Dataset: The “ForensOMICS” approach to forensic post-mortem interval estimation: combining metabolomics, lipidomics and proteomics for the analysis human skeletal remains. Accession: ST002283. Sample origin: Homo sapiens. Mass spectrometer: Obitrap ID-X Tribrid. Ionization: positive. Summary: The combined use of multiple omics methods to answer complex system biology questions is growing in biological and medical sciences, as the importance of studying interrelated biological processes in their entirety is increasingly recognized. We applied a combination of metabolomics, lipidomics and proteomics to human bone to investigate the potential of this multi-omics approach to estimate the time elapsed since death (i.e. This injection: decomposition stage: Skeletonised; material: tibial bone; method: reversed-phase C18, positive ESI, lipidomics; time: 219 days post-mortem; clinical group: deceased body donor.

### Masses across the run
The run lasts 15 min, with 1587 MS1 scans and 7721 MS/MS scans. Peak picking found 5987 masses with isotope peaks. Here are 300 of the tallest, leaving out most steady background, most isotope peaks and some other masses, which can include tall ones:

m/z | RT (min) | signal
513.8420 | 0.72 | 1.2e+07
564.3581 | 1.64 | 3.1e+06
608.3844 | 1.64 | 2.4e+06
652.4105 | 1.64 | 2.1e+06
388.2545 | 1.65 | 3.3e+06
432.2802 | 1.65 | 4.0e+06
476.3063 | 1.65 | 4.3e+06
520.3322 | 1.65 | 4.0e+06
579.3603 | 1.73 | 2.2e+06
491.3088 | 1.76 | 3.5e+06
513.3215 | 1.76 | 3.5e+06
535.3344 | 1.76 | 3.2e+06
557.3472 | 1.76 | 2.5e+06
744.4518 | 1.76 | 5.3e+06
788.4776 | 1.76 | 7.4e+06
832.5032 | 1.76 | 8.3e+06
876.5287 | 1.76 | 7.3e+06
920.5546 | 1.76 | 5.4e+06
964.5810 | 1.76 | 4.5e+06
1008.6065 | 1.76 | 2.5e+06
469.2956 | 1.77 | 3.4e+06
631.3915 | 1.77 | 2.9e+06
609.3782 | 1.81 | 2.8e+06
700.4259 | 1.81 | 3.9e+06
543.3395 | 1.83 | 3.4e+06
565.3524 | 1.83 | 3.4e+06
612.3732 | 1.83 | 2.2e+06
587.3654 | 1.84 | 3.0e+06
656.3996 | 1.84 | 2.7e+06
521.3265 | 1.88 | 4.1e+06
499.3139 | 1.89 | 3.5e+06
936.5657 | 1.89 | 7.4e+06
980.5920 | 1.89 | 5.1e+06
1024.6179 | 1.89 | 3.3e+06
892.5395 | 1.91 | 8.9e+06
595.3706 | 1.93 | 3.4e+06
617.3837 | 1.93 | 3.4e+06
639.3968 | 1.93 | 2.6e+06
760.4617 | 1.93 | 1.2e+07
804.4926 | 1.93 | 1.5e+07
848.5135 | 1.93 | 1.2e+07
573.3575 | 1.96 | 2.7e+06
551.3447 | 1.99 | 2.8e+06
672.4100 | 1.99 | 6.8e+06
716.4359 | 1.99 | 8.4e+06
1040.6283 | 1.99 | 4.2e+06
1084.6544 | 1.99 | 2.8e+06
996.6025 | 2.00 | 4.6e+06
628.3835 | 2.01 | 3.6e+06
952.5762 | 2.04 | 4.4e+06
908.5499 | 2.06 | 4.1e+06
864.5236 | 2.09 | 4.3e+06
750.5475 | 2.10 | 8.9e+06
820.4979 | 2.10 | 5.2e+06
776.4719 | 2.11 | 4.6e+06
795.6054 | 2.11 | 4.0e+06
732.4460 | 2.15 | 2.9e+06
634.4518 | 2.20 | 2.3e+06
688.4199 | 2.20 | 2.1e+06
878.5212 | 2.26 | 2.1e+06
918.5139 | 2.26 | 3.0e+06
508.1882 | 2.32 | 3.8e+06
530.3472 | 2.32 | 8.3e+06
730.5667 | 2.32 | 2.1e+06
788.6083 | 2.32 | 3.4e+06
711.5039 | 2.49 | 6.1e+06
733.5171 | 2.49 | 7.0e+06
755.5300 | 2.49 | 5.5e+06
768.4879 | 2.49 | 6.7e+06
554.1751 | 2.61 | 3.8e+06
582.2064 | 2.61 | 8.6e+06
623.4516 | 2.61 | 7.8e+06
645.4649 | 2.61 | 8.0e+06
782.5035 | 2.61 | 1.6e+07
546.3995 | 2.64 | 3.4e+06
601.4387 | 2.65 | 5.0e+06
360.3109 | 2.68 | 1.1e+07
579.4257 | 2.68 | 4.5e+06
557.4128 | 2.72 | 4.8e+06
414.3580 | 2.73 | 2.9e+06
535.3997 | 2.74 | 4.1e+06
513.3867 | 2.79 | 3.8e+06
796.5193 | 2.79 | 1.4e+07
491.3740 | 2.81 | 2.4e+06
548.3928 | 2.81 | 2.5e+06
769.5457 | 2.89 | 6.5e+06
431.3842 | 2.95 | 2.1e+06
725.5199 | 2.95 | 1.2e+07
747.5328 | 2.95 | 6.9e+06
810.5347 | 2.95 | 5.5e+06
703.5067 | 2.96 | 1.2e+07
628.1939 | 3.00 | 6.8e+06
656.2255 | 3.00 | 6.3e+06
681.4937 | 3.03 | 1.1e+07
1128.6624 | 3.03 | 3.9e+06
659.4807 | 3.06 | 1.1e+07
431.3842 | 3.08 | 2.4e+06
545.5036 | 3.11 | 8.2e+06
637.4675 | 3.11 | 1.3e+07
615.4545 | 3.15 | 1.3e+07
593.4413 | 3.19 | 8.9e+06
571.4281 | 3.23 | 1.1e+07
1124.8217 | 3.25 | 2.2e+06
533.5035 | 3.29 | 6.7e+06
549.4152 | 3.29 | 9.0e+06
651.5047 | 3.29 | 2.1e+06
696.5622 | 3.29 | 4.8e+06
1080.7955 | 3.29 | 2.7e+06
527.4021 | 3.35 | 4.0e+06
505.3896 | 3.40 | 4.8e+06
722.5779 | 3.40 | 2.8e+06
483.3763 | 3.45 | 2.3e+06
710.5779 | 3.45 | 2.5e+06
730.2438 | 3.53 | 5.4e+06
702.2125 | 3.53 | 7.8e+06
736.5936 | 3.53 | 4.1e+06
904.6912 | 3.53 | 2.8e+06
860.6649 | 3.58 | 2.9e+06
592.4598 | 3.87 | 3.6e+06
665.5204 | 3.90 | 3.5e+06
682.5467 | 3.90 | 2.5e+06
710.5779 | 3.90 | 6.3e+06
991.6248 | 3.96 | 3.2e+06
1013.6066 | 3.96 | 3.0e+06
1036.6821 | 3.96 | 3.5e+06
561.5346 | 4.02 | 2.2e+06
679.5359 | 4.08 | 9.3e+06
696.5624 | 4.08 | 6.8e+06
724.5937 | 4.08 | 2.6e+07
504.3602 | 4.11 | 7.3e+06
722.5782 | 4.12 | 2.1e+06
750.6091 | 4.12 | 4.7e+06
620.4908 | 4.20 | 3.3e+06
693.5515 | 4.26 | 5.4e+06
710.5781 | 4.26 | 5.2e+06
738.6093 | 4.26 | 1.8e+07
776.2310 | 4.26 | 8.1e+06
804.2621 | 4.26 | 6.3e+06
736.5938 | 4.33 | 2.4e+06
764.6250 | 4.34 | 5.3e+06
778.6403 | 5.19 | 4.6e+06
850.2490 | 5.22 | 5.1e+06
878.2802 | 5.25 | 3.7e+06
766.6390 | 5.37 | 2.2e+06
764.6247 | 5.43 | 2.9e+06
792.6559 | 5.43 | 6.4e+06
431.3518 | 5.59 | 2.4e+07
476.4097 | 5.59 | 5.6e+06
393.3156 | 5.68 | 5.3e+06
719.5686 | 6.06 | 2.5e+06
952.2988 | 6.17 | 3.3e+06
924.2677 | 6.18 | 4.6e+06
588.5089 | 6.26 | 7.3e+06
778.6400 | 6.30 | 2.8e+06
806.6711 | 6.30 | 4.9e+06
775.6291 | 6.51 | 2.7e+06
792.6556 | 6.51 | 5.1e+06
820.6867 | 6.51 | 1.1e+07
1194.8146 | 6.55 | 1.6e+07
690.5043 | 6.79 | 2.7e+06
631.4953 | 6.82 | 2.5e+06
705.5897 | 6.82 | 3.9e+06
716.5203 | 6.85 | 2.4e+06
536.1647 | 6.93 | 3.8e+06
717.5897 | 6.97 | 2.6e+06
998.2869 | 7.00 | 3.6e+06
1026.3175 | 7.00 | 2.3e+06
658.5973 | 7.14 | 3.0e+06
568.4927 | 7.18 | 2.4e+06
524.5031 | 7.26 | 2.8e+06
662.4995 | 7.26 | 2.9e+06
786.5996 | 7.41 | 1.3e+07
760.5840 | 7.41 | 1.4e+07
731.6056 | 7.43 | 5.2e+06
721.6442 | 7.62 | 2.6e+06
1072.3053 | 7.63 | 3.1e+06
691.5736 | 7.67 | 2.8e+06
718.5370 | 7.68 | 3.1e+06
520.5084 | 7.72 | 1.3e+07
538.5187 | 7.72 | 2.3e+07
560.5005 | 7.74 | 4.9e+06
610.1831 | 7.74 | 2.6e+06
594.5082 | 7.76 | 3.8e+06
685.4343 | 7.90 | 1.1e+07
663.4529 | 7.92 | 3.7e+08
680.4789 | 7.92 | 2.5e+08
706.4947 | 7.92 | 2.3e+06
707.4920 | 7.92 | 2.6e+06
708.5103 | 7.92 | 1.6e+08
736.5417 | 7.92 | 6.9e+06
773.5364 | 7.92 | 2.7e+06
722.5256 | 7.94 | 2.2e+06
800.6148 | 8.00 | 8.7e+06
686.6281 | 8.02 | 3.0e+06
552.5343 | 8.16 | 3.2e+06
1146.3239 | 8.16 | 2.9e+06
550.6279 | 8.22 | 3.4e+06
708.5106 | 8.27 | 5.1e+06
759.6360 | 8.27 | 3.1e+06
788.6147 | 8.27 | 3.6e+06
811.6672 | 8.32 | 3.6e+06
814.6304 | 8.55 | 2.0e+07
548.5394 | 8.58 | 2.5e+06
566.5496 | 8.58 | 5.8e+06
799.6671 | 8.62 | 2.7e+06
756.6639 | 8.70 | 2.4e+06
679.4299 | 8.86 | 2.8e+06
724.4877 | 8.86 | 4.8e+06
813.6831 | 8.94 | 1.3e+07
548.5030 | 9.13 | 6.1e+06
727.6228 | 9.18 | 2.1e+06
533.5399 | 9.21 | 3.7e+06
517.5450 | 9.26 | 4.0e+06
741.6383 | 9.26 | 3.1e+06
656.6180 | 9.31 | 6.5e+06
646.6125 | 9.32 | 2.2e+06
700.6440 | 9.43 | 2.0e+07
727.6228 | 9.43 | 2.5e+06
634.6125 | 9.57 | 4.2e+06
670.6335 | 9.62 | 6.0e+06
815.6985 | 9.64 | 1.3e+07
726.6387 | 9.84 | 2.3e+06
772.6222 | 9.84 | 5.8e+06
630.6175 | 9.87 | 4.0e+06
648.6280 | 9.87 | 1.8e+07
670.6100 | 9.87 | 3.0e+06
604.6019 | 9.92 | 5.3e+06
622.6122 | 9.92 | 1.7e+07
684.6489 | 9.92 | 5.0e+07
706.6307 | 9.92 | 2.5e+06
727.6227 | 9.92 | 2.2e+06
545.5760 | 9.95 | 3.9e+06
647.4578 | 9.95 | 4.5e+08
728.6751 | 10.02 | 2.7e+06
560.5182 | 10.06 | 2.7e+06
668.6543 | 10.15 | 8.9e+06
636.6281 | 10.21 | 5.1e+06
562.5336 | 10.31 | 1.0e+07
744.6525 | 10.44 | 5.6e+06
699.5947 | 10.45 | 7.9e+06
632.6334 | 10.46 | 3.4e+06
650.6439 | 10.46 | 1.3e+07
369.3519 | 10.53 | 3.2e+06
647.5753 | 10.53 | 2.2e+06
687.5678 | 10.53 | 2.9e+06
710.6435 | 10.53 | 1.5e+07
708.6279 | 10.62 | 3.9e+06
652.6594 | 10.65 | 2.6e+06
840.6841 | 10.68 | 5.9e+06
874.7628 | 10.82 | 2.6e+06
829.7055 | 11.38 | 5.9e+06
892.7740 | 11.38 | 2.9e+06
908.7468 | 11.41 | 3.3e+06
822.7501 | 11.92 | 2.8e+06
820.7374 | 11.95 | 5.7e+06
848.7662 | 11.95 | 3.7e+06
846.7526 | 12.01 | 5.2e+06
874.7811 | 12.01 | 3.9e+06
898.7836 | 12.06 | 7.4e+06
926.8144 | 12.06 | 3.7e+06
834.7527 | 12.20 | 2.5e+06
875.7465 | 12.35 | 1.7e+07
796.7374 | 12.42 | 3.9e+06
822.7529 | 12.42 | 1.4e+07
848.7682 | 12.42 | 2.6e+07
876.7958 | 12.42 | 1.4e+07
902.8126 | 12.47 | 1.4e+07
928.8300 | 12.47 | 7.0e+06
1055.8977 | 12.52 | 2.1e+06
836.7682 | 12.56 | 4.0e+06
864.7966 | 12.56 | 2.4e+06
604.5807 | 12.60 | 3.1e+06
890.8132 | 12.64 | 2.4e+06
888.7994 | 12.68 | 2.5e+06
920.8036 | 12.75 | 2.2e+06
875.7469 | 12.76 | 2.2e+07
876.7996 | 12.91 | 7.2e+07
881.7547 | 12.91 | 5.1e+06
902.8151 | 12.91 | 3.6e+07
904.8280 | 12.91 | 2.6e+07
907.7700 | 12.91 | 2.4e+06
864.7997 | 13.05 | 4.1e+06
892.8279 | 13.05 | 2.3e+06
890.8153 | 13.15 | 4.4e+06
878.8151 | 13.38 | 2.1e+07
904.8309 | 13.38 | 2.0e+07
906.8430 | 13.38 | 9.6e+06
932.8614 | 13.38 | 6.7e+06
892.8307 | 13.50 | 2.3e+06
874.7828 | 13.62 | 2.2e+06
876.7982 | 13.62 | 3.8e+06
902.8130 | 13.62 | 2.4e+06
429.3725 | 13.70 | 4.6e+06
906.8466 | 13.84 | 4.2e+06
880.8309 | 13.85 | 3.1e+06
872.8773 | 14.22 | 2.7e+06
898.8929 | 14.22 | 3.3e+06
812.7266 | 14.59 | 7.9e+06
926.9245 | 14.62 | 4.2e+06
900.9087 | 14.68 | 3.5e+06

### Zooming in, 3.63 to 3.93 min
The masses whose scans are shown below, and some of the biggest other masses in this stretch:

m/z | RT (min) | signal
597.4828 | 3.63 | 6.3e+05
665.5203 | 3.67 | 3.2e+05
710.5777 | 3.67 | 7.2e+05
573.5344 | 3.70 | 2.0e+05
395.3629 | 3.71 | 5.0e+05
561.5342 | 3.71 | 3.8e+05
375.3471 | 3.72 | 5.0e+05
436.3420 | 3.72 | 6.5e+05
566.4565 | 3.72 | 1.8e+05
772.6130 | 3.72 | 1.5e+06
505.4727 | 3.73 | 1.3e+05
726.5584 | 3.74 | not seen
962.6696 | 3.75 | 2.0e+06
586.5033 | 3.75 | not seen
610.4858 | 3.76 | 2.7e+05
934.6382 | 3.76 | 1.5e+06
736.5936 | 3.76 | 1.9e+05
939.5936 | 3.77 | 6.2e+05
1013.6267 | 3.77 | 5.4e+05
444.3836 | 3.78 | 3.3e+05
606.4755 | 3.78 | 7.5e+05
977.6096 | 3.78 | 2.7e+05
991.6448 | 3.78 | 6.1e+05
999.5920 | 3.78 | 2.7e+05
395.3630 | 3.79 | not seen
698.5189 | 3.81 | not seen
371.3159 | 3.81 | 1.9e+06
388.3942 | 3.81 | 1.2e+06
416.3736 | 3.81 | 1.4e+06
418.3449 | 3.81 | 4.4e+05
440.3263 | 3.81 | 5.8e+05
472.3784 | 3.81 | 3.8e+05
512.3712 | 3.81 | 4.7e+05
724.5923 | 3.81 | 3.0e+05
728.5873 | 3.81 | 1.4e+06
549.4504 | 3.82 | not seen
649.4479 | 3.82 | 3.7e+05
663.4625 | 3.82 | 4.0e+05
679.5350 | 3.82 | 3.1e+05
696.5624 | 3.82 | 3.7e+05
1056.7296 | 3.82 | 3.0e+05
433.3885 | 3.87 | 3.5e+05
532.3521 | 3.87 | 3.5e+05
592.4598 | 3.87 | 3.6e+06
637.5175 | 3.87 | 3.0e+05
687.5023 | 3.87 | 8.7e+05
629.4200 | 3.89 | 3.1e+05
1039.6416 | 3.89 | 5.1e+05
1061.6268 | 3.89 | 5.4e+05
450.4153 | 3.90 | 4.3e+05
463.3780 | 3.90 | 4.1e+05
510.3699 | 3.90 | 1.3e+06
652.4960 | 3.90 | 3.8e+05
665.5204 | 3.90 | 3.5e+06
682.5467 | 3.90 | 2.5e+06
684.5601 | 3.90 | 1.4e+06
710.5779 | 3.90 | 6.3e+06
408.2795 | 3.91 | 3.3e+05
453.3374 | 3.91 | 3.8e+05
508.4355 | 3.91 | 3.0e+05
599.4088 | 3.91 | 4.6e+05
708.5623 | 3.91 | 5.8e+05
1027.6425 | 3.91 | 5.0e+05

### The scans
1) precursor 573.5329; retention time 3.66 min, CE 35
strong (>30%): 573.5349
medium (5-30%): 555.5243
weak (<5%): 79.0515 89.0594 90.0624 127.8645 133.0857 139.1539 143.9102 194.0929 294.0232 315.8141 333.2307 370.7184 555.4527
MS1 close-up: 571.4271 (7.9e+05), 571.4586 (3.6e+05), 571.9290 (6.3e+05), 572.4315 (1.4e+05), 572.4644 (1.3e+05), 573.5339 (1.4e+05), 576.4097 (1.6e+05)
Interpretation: Small ions: 89.0594 C4H9O2+. Often a marker: 89.0594 (polyethylene glycol unit); isomers are possible.

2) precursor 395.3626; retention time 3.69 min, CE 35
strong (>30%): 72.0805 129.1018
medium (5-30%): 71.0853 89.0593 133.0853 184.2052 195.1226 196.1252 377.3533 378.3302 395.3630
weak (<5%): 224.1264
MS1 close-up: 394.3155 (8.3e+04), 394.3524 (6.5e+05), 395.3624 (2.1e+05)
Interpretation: Formula only (level 4): ion C24H47N2O2+; adduct uncertain.
Fragment ions: 395.3630: C24H47N2O2+ precursor | 184.2052: C12H26N+ | 129.1018: C6H13N2O+ | 72.0805: C4H10N+ | 71.0853: C5H11+

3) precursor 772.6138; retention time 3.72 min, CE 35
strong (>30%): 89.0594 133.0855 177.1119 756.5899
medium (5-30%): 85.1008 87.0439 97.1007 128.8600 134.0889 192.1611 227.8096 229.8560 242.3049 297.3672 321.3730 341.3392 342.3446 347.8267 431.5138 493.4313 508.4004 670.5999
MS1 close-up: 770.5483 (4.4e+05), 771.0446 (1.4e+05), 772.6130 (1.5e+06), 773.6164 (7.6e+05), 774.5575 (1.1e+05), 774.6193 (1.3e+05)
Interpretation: Ion C40H86NO12+, likely [M+NH4]+ of C40H82O12; structure open. Likely class: Organooxygen compounds. This scan alone may not settle the call.
Fragment ions: 341.3392: C22H45O2+ | 177.1119: C8H17O4+ | 97.1007: C7H13+ | 89.0594: C4H9O2+ | 87.0439: C4H7O2+ | 85.1008: C6H13+
Possible structures for C40H82O12 [M+NH4]+ (probability): CCCCCCCCCCCCCCCCCCOCCOCCOCCOCCOCCOCCOCCOCCOCCOCCOCCO (46%) | something else (54%)

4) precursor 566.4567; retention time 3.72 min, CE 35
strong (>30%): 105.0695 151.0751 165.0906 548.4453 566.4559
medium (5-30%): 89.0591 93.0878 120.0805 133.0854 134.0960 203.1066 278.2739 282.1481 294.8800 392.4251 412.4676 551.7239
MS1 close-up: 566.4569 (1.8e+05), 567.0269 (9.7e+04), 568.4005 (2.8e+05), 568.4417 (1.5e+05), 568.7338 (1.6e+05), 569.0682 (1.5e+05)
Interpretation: Ion formula probably C37H60NO3+.
Fragment ions: 566.4559: C37H60NO3+ precursor | 548.4453: C37H58NO2+ (loss of H2O) | 392.4251: C27H54N+ (loss of C10H6O3) | 282.1481: C18H20NO2+ | 203.1066: C13H15O2+ | 165.0906: C10H13O2+ | 151.0751: C9H11O2+ | 134.0960: C9H12N+ | 120.0805: C8H10N+ | 105.0695: C8H9+

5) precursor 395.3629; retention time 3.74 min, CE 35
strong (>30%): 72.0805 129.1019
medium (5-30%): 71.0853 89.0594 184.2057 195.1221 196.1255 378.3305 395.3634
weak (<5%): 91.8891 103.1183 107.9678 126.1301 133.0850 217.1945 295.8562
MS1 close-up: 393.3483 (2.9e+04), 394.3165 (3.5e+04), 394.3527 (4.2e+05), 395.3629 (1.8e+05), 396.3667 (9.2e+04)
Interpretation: Ion formula probably C24H47N2O2+. The call may need more than this one scan.
Fragment ions: 395.3634: C24H47N2O2+ precursor | 184.2057: C12H26N+ | 129.1019: C6H13N2O+ | 72.0805: C4H10N+ | 71.0853: C5H11+

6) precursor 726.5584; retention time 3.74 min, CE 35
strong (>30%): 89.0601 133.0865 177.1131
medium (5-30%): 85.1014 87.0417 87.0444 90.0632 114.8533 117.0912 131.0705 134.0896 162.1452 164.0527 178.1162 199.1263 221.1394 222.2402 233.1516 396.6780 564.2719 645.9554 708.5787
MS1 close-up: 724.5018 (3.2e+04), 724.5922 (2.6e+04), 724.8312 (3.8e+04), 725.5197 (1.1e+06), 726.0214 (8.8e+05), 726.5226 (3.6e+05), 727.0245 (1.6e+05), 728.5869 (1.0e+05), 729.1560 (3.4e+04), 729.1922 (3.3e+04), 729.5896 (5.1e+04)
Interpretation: Small ions: 131.0705 C6H11O3+, 117.0912 C6H13O2+, 89.0601 C4H9O2+, 87.0444 C4H7O2+, 85.1014 C6H13+. Often a marker: 89.0601 (polyethylene glycol unit); isomers are possible.

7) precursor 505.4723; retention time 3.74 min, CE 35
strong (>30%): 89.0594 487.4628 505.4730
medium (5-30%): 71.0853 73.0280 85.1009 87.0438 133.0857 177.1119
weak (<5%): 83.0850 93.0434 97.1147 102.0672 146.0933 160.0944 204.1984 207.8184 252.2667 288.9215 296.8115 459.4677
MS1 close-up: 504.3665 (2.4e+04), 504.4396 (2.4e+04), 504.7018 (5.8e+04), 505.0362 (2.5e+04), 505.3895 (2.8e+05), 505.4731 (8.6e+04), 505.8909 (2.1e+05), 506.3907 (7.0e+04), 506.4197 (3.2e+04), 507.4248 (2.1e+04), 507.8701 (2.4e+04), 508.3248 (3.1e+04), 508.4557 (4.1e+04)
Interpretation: Small ions: 89.0594 C4H9O2+, 87.0438 C4H7O2+, 85.1009 C6H13+, 83.0850 C6H11+, 73.0280 C3H5O2+, 71.0853 C5H11+. Often a marker: 89.0594 (polyethylene glycol unit); isomers are possible. The spectrum may be mixed.

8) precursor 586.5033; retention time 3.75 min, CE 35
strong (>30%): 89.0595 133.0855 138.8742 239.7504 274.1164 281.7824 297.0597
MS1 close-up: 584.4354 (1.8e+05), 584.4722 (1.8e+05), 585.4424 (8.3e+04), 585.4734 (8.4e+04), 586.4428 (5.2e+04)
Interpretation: Ion formula probably C34H68NO6+.

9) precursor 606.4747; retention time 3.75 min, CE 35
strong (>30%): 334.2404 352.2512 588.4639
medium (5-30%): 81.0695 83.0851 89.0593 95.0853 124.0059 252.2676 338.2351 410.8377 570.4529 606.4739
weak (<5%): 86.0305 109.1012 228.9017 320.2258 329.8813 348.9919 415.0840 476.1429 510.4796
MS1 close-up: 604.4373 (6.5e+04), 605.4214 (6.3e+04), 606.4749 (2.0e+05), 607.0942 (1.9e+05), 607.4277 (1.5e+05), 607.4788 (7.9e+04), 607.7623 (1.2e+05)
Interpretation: Ion formula probably C33H68NO6S+.
Fragment ions: 606.4739: C33H68NO6S+ precursor | 588.4639: C33H66NO5S+ (loss of H2O) | 570.4529: C33H64NO4S+ (loss of 2 H2O) | 352.2512: C17H38NO4S+ | 338.2351: C16H36NO4S+ | 334.2404: C17H36NO3S+ | 252.2676: C17H34N+ | 124.0059: C2H6NO3S+ | 109.1012: C8H13+ | 95.0853: C7H11+ | 83.0851: C6H11+ | 81.0695: C6H9+

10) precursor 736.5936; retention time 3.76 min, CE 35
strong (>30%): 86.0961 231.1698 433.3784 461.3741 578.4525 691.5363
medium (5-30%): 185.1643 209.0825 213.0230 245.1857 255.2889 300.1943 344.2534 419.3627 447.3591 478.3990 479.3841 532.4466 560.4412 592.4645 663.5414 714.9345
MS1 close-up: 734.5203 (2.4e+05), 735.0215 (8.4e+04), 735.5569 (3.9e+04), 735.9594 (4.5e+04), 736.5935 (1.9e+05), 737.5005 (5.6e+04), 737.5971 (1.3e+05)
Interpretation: Neutral losses: C2H7N to 691.5363. Small ions: 86.0961 C5H12N+. Often a marker: 86.0961 (leucine or isoleucine immonium); isomers are possible.

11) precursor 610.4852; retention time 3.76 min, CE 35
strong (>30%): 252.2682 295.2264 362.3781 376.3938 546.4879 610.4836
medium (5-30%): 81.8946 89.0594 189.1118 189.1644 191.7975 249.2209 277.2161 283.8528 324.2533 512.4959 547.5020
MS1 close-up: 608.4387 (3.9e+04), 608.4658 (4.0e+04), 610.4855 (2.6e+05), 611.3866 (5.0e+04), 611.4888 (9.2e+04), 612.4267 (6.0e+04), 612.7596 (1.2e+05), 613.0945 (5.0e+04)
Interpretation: Formula candidates: C36H68NO4S+ 0.73. If C36H68NO4S+: fragment formulas: 376.3938 C26H50N+, 362.3781 C25H48N+, 324.2533 C19H34NO3+, 295.2264 C18H31O3+, 277.2161 C18H29O2+, 252.2682 C17H34N+, 249.2209 C17H29O+, 189.1118 C9H17O4+.

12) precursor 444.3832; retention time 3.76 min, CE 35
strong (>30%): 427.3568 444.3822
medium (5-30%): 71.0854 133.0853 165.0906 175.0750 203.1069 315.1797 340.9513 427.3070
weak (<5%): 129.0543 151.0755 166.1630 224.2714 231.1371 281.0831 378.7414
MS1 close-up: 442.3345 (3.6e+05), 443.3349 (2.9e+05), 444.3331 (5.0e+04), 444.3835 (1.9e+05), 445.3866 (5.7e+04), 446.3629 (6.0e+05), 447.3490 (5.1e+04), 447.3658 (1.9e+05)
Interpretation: Neutral losses: NH3 to 427.3568. Formula candidates: C29H50NO2+ 0.94. If right, neutral C29H49NO2, [M+H]+. If C29H50NO2+: peaks explained: 427.3568 C29H47O2+, 231.1371 C15H19O2+, 203.1069 C13H15O2+, 175.0750 C11H11O2+, 165.0906 C10H13O2+, 151.0755 C9H11O2+, 71.0854 C5H11+.

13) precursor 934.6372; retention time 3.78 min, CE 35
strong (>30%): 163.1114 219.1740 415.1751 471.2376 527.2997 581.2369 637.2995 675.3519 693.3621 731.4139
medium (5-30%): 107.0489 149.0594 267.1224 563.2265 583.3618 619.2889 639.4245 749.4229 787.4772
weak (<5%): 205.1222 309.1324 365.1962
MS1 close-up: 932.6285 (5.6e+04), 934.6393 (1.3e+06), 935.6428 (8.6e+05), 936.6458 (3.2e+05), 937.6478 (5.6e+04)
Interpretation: [M+NH4]+ of C56H84O10; best candidate, uncertain: CC(C)(C)c1cc(CCC(=O)OCC(CO)(COC(=O)CCc2cc(C(C)(C)C)c(O)c(C(C)(C)C)c2)COC(=O)CCc2cc(C(C)(C)C)c(O)c(C(C)(C)C)c2)cc(C(C)(C)C)c1O.
Fragment ions: 749.4229: C44H61O10+ (loss of C12H27N) | 693.3621: C40H53O10+ | 639.4245: C39H59O7+ | 637.2995: C36H45O10+ | 583.3618: C35H51O7+ | 581.2369: C32H37O10+ | 527.2997: C31H43O7+ | 471.2376: C27H35O7+ | 415.1751: C23H27O7+ | 365.1962: C20H29O6+ | 267.1224: C14H19O5+ | 219.1740: C15H23O+ | 205.1222: C13H17O2+ | 163.1114: C11H15O+ | 149.0594: C9H9O2+ | 107.0489: C7H7O+
Possible structures for C56H84O10 [M+NH4]+ (probability): CC(C)(C)c1cc(CCC(=O)OCC(CO)(COC(=O)CCc2cc(C(C)(C)C)c(O)c(C(C)(C)C)c2)COC(=O)CCc2cc(C(C)(C)C)c(O)c(C(C)(C)C)c2)cc(C(C)(C)C)c1O (53%) | something else (47%)

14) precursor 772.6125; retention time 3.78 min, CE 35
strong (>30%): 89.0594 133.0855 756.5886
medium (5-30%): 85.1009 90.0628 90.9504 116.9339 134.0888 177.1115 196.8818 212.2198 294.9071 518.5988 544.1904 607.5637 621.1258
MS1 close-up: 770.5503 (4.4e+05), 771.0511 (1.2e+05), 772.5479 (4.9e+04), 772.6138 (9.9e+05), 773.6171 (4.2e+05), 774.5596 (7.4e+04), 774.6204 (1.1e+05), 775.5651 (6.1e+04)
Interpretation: Ion C40H86NO12+, likely [M+NH4]+ of C40H82O12; structure open. Likely class: Organooxygen compounds. This scan alone may not settle the call.
Fragment ions: 607.5637: C39H75O4+ | 177.1115: C8H17O4+ | 89.0594: C4H9O2+ | 85.1009: C6H13+
Possible structures for C40H82O12 [M+NH4]+ (probability): CCCCCCCCCCCCCCCCCCOCCOCCOCCOCCOCCOCCOCCOCCOCCOCCOCCO (39%) | something else (61%)

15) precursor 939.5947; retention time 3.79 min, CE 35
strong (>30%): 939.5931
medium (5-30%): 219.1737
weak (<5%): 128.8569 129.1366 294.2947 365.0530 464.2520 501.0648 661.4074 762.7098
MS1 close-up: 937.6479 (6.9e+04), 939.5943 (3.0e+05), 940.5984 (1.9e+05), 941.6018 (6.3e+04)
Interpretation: Comes out with scan 13, and the two masses fit one molecule, C56H84O10, as [M+NH4]+ there and [M+Na]+ here. [M+Na]+ of C56H84O10; best candidate, uncertain: CC(C)(C)c1cc(CCC(=O)OCC(CO)(COC(=O)CCc2cc(C(C)(C)C)c(O)c(C(C)(C)C)c2)COC(=O)CCc2cc(C(C)(C)C)c(O)c(C(C)(C)C)c2)cc(C(C)(C)C)c1O.
Fragment ions: 939.5931: C56H84NaO10+ precursor | 464.2520: C27H37NaO5+• | 219.1737: C15H23O+
Possible structures for C56H84O10 [M+Na]+ (probability): CC(C)(C)c1cc(CCC(=O)OCC(CO)(COC(=O)CCc2cc(C(C)(C)C)c(O)c(C(C)(C)C)c2)COC(=O)CCc2cc(C(C)(C)C)c(O)c(C(C)(C)C)c2)cc(C(C)(C)C)c1O (69%) | something else (31%)

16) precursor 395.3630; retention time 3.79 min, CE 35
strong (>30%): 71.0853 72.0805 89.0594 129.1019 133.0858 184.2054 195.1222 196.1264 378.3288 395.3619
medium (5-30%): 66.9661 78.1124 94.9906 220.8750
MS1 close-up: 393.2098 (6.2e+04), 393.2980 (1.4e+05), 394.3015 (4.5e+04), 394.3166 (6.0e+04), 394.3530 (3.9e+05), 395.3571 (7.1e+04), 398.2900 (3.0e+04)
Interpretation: Small ions: 129.1019 C6H13N2O+, 89.0594 C4H9O2+, 72.0805 C4H10N+, 71.0853 C5H11+. Often a marker: 89.0594 (polyethylene glycol unit); isomers are possible.

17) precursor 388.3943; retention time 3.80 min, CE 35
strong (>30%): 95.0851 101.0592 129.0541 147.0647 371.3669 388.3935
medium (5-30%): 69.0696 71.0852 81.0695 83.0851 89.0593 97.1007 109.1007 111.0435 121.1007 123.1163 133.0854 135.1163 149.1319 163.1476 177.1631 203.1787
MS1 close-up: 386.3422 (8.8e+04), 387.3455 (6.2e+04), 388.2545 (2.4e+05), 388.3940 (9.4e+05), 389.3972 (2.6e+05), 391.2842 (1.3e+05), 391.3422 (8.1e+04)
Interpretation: Ion formula probably C27H50N+. Likely class: Steroids and steroid derivatives.
Fragment ions: 388.3935: C27H50N+ precursor | 371.3669: C27H47+ (loss of NH3) | 203.1787: C15H23+ (loss of C12H27N) | 177.1631: C13H21+ | 163.1476: C12H19+ | 149.1319: C11H17+ | 135.1163: C10H15+ | 123.1163: C9H15+ | 121.1007: C9H13+ | 109.1007: C8H13+ | 97.1007: C7H13+ | 95.0851: C7H11+ | 83.0851: C6H11+ | 81.0695: C6H9+ | 71.0852: C5H11+ | 69.0696: C5H9+

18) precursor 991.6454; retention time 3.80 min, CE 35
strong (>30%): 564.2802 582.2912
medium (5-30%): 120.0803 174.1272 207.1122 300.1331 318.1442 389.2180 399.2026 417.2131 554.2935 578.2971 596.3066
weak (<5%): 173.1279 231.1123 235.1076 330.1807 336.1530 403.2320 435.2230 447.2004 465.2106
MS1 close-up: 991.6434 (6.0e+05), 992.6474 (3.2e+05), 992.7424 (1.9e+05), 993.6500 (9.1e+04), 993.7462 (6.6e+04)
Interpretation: Small ions: 174.1272 C12H16N+, 120.0803 C8H10N+. Often a marker: 120.0803 (phenylalanine immonium); isomers are possible.

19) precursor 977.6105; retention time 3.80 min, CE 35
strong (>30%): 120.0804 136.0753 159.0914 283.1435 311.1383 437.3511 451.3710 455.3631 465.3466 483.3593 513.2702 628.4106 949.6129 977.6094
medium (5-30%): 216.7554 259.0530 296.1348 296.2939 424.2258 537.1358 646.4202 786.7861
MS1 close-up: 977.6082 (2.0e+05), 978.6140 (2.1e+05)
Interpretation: Neutral losses: CO to 949.6129. Small ions: 159.0914 C10H11N2+, 136.0753 C8H10NO+, 120.0804 C8H10N+. Often a marker: 159.0914 (tryptophan immonium), 136.0753 (tyrosine immonium), 120.0804 (phenylalanine immonium); isomers are possible.

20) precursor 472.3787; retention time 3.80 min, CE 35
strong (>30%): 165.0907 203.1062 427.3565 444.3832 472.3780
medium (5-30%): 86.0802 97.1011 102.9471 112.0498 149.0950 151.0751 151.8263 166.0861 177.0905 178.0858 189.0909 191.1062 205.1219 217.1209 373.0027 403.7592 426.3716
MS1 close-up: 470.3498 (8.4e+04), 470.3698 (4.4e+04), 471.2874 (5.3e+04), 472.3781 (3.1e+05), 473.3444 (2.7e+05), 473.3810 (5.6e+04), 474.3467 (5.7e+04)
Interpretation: Ion formula probably C30H50NO3+.
Fragment ions: 472.3780: C30H50NO3+ precursor | 444.3832: C29H50NO2+ (loss of CO) | 427.3565: C29H47O2+ (loss of CH3NO) | 426.3716: C29H48NO+ (loss of CH2O2) | 217.1209: C14H17O2+ | 205.1219: C13H17O2+ | 203.1062: C13H15O2+ | 191.1062: C12H15O2+ | 189.0909: C12H13O2+ | 178.0858: C10H12NO2+ | 177.0905: C11H13O2+ | 166.0861: C9H12NO2+ | 165.0907: C10H13O2+ | 151.0751: C9H11O2+ | 149.0950: C10H13O+ | 97.1011: C7H13+

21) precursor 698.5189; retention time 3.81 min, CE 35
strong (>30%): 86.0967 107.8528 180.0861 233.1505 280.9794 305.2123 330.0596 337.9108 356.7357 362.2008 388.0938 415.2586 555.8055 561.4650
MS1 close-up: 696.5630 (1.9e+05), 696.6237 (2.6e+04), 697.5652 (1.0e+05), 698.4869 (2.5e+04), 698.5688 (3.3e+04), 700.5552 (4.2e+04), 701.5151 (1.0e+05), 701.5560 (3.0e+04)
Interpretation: Ion formula probably C39H72NO9+. This scan alone may not settle the call.

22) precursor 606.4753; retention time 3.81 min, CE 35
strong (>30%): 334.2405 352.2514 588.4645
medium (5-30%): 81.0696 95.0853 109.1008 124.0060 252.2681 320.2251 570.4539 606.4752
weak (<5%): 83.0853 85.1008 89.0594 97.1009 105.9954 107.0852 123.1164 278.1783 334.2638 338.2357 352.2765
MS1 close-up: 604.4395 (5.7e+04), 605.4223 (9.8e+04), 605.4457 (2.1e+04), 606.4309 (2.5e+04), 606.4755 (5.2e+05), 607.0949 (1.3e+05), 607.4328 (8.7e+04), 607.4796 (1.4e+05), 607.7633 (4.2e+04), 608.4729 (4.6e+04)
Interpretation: Ion C33H68NO6S+, likely [M+H]+ of C33H67NO6S; structure open. Likely class: Fatty Acyls.
Fragment ions: 606.4752: C33H68NO6S+ precursor | 588.4645: C33H66NO5S+ (loss of H2O) | 570.4539: C33H64NO4S+ (loss of 2 H2O) | 352.2514: C17H38NO4S+ | 334.2405: C17H36NO3S+ | 320.2251: C16H34NO3S+ | 252.2681: C17H34N+ | 124.0060: C2H6NO3S+ | 109.1008: C8H13+ | 95.0853: C7H11+ | 83.0853: C6H11+ | 81.0696: C6H9+
Possible structures for C33H67NO6S [M+H]+ (probability): CC(C)CCCCCCCCCCCC(O)C(=O)NC(CS(=O)(=O)O)C(O)CCCCCCCCCCCC(C)C (in silico) (7%) | CCCCCCCCCCCCCCC(O)C(=O)NC(CS(=O)(=O)O)C(O)CCCCCCCCCCCCCC (4%) | something else (89%)

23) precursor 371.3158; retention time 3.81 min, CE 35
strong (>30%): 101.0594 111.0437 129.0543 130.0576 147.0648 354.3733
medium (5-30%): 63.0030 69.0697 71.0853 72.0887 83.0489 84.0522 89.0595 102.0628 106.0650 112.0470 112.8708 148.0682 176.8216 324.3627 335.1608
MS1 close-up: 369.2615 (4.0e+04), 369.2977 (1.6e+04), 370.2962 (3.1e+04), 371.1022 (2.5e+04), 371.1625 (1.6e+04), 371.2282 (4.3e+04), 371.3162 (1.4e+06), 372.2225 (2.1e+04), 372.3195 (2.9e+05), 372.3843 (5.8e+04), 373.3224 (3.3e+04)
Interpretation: Likely Di(2-ethylhexyl) adipate, CCCCC(CC)COC(=O)CCCCC(=O)OCC(CC)CCCC (C22H42O4, [M+H]+). Likely class: Fatty Acyls.
Fragment ions: 147.0648: C6H11O4+ | 129.0543: C6H9O3+ | 111.0437: C6H7O2+ | 101.0594: C5H9O2+ | 83.0489: C5H7O+ | 71.0853: C5H11+ | 69.0697: C5H9+
Possible structures for C22H42O4 [M+H]+ (probability): Di(2-ethylhexyl) adipate, CCCCC(CC)COC(=O)CCCCC(=O)OCC(CC)CCCC (86%) | something else (14%)

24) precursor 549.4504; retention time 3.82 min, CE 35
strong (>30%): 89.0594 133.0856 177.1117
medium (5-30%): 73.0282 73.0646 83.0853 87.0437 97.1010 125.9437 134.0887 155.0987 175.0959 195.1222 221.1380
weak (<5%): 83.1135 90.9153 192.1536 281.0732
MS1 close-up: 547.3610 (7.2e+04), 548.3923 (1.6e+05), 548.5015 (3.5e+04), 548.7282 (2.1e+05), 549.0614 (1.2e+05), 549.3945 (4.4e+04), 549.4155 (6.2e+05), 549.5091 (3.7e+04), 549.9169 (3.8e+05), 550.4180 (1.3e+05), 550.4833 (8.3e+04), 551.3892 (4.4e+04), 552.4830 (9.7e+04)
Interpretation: Small ions: 97.1010 C7H13+, 89.0594 C4H9O2+, 87.0437 C4H7O2+, 83.0853 C6H11+, 73.0646 C4H9O+, 73.0282 C3H5O2+. Often a marker: 89.0594 (polyethylene glycol unit); isomers are possible.

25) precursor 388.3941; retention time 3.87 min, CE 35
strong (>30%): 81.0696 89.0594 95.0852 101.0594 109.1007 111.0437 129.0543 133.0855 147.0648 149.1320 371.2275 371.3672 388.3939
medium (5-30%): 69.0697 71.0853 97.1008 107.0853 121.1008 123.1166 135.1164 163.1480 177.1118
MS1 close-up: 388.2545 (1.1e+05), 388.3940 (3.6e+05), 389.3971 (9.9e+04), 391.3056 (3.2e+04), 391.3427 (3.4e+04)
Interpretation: Ion formula probably C27H50N+. This scan alone may not settle the call.

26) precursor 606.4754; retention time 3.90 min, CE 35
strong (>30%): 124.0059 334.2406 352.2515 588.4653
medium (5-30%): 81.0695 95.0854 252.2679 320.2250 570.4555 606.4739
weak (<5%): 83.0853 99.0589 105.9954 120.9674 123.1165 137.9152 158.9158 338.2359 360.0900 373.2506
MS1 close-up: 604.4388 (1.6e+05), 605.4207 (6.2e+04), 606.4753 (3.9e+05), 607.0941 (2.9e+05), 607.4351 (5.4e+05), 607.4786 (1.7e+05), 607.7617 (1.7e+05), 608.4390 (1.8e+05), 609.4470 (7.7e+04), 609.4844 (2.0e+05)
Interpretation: Ion formula probably C33H68NO6S+.
Fragment ions: 606.4739: C33H68NO6S+ precursor | 588.4653: C33H66NO5S+ (loss of H2O) | 570.4555: C33H64NO4S+ (loss of 2 H2O) | 352.2515: C17H38NO4S+ | 338.2359: C16H36NO4S+ | 334.2406: C17H36NO3S+ | 320.2250: C16H34NO3S+ | 252.2679: C17H34N+ | 124.0059: C2H6NO3S+ | 123.1165: C9H15+ | 95.0854: C7H11+ | 83.0853: C6H11+ | 81.0695: C6H9+

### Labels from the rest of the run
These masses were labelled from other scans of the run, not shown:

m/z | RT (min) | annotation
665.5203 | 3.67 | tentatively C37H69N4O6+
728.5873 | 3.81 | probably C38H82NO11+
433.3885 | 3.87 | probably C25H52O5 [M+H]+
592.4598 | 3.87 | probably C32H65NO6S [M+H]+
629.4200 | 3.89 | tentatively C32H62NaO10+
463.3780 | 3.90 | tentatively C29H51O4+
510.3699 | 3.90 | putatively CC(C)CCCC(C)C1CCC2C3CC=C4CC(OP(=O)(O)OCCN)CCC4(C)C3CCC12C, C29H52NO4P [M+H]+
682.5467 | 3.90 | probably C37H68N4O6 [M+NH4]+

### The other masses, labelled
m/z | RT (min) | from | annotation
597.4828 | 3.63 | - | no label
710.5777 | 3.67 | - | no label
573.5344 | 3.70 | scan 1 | no label
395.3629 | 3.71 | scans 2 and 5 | C24H47N2O2+
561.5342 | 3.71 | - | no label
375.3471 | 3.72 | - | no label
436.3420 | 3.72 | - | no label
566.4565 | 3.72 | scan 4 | tentatively C37H60NO3+
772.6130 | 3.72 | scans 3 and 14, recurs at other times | probably C40H82O12 [M+NH4]+ (perhaps background, or a peak's tail)
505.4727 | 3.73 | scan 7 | no label
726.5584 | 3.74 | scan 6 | no label
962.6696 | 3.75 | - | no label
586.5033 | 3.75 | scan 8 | tentatively C34H68NO6+ (not in the survey scan, so doubtful)
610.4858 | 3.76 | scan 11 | no label
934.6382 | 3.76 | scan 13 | tentatively CC(C)(C)c1cc(CCC(=O)OCC(CO)(COC(=O)CCc2cc(C(C)(C)C)c(O)c(C(C)(C)C)c2)COC(=O)CCc2cc(C(C)(C)C)c(O)c(C(C)(C)C)c2)cc(C(C)(C)C)c1O, C56H84O10 [M+NH4]+, usually a lab contaminant
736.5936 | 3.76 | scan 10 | no label
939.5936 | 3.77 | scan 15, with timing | probably [M+Na]+ of the molecule that gives 934.6382 (C56H84O10), usually a lab contaminant
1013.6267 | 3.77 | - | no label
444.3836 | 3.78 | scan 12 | no label
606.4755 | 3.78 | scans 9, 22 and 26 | probably C33H67NO6S [M+H]+
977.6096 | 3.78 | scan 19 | no label
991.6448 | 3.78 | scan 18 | no label
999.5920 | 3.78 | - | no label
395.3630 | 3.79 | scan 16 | no label
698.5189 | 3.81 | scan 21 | tentatively C39H72NO9+ (not in the survey scan, so doubtful)
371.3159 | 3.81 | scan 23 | likely Di(2-ethylhexyl) adipate, C22H42O4 [M+H]+, usually a lab contaminant
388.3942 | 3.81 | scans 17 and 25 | tentatively C27H50N+
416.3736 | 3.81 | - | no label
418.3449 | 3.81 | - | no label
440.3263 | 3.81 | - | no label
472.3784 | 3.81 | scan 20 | tentatively C30H50NO3+
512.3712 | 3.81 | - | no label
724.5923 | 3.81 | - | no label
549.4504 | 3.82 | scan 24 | no label
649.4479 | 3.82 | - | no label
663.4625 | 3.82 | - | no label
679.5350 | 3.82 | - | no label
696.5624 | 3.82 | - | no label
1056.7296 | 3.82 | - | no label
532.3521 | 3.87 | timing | probably [M+Na]+ of the molecule that gives 510.3699 (C29H52NO4P)
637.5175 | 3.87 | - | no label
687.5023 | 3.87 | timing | probably [M+Na]+ of the molecule that gives 682.5467 (C37H68N4O6)
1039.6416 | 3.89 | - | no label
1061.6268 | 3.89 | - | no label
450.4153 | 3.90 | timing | probably [M+NH4]+ of the molecule that gives 433.3885 (C25H52O5)
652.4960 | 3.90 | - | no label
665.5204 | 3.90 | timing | probably [M+H]+ of the molecule that gives 682.5467 (C37H68N4O6)
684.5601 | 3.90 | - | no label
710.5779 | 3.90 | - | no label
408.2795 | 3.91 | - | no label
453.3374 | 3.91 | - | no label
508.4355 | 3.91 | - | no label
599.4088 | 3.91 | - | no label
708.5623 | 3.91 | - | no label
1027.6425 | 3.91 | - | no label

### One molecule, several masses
- At 3.76 min, 2 masses probably come from one molecule, tentatively CC(C)(C)c1cc(CCC(=O)OCC(CO)(COC(=O)CCc2cc(C(C)(C)C)c(O)c(C(C)(C)C)c2)COC(=O)CCc2cc(C(C)(C)C)c(O)c(C(C)(C)C)c2)cc(C(C)(C)C)c1O (C56H84O10), usually a lab contaminant: 934.6382 [M+NH4]+ and 939.5936 [M+Na]+.
- At 3.87 min, 2 masses probably come from one molecule, C25H52O5: 433.3885 [M+H]+ and 450.4153 [M+NH4]+.
- At 3.90 min, 2 masses probably come from one molecule, putatively CC(C)CCCC(C)C1CCC2C3CC=C4CC(OP(=O)(O)OCCN)CCC4(C)C3CCC12C (C29H52NO4P): 510.3699 [M+H]+ and 532.3521 [M+Na]+.
- At 3.90 min, 3 masses probably come from one molecule, C37H68N4O6: 682.5467 [M+NH4]+, 665.5204 [M+H]+ and 687.5023 [M+Na]+.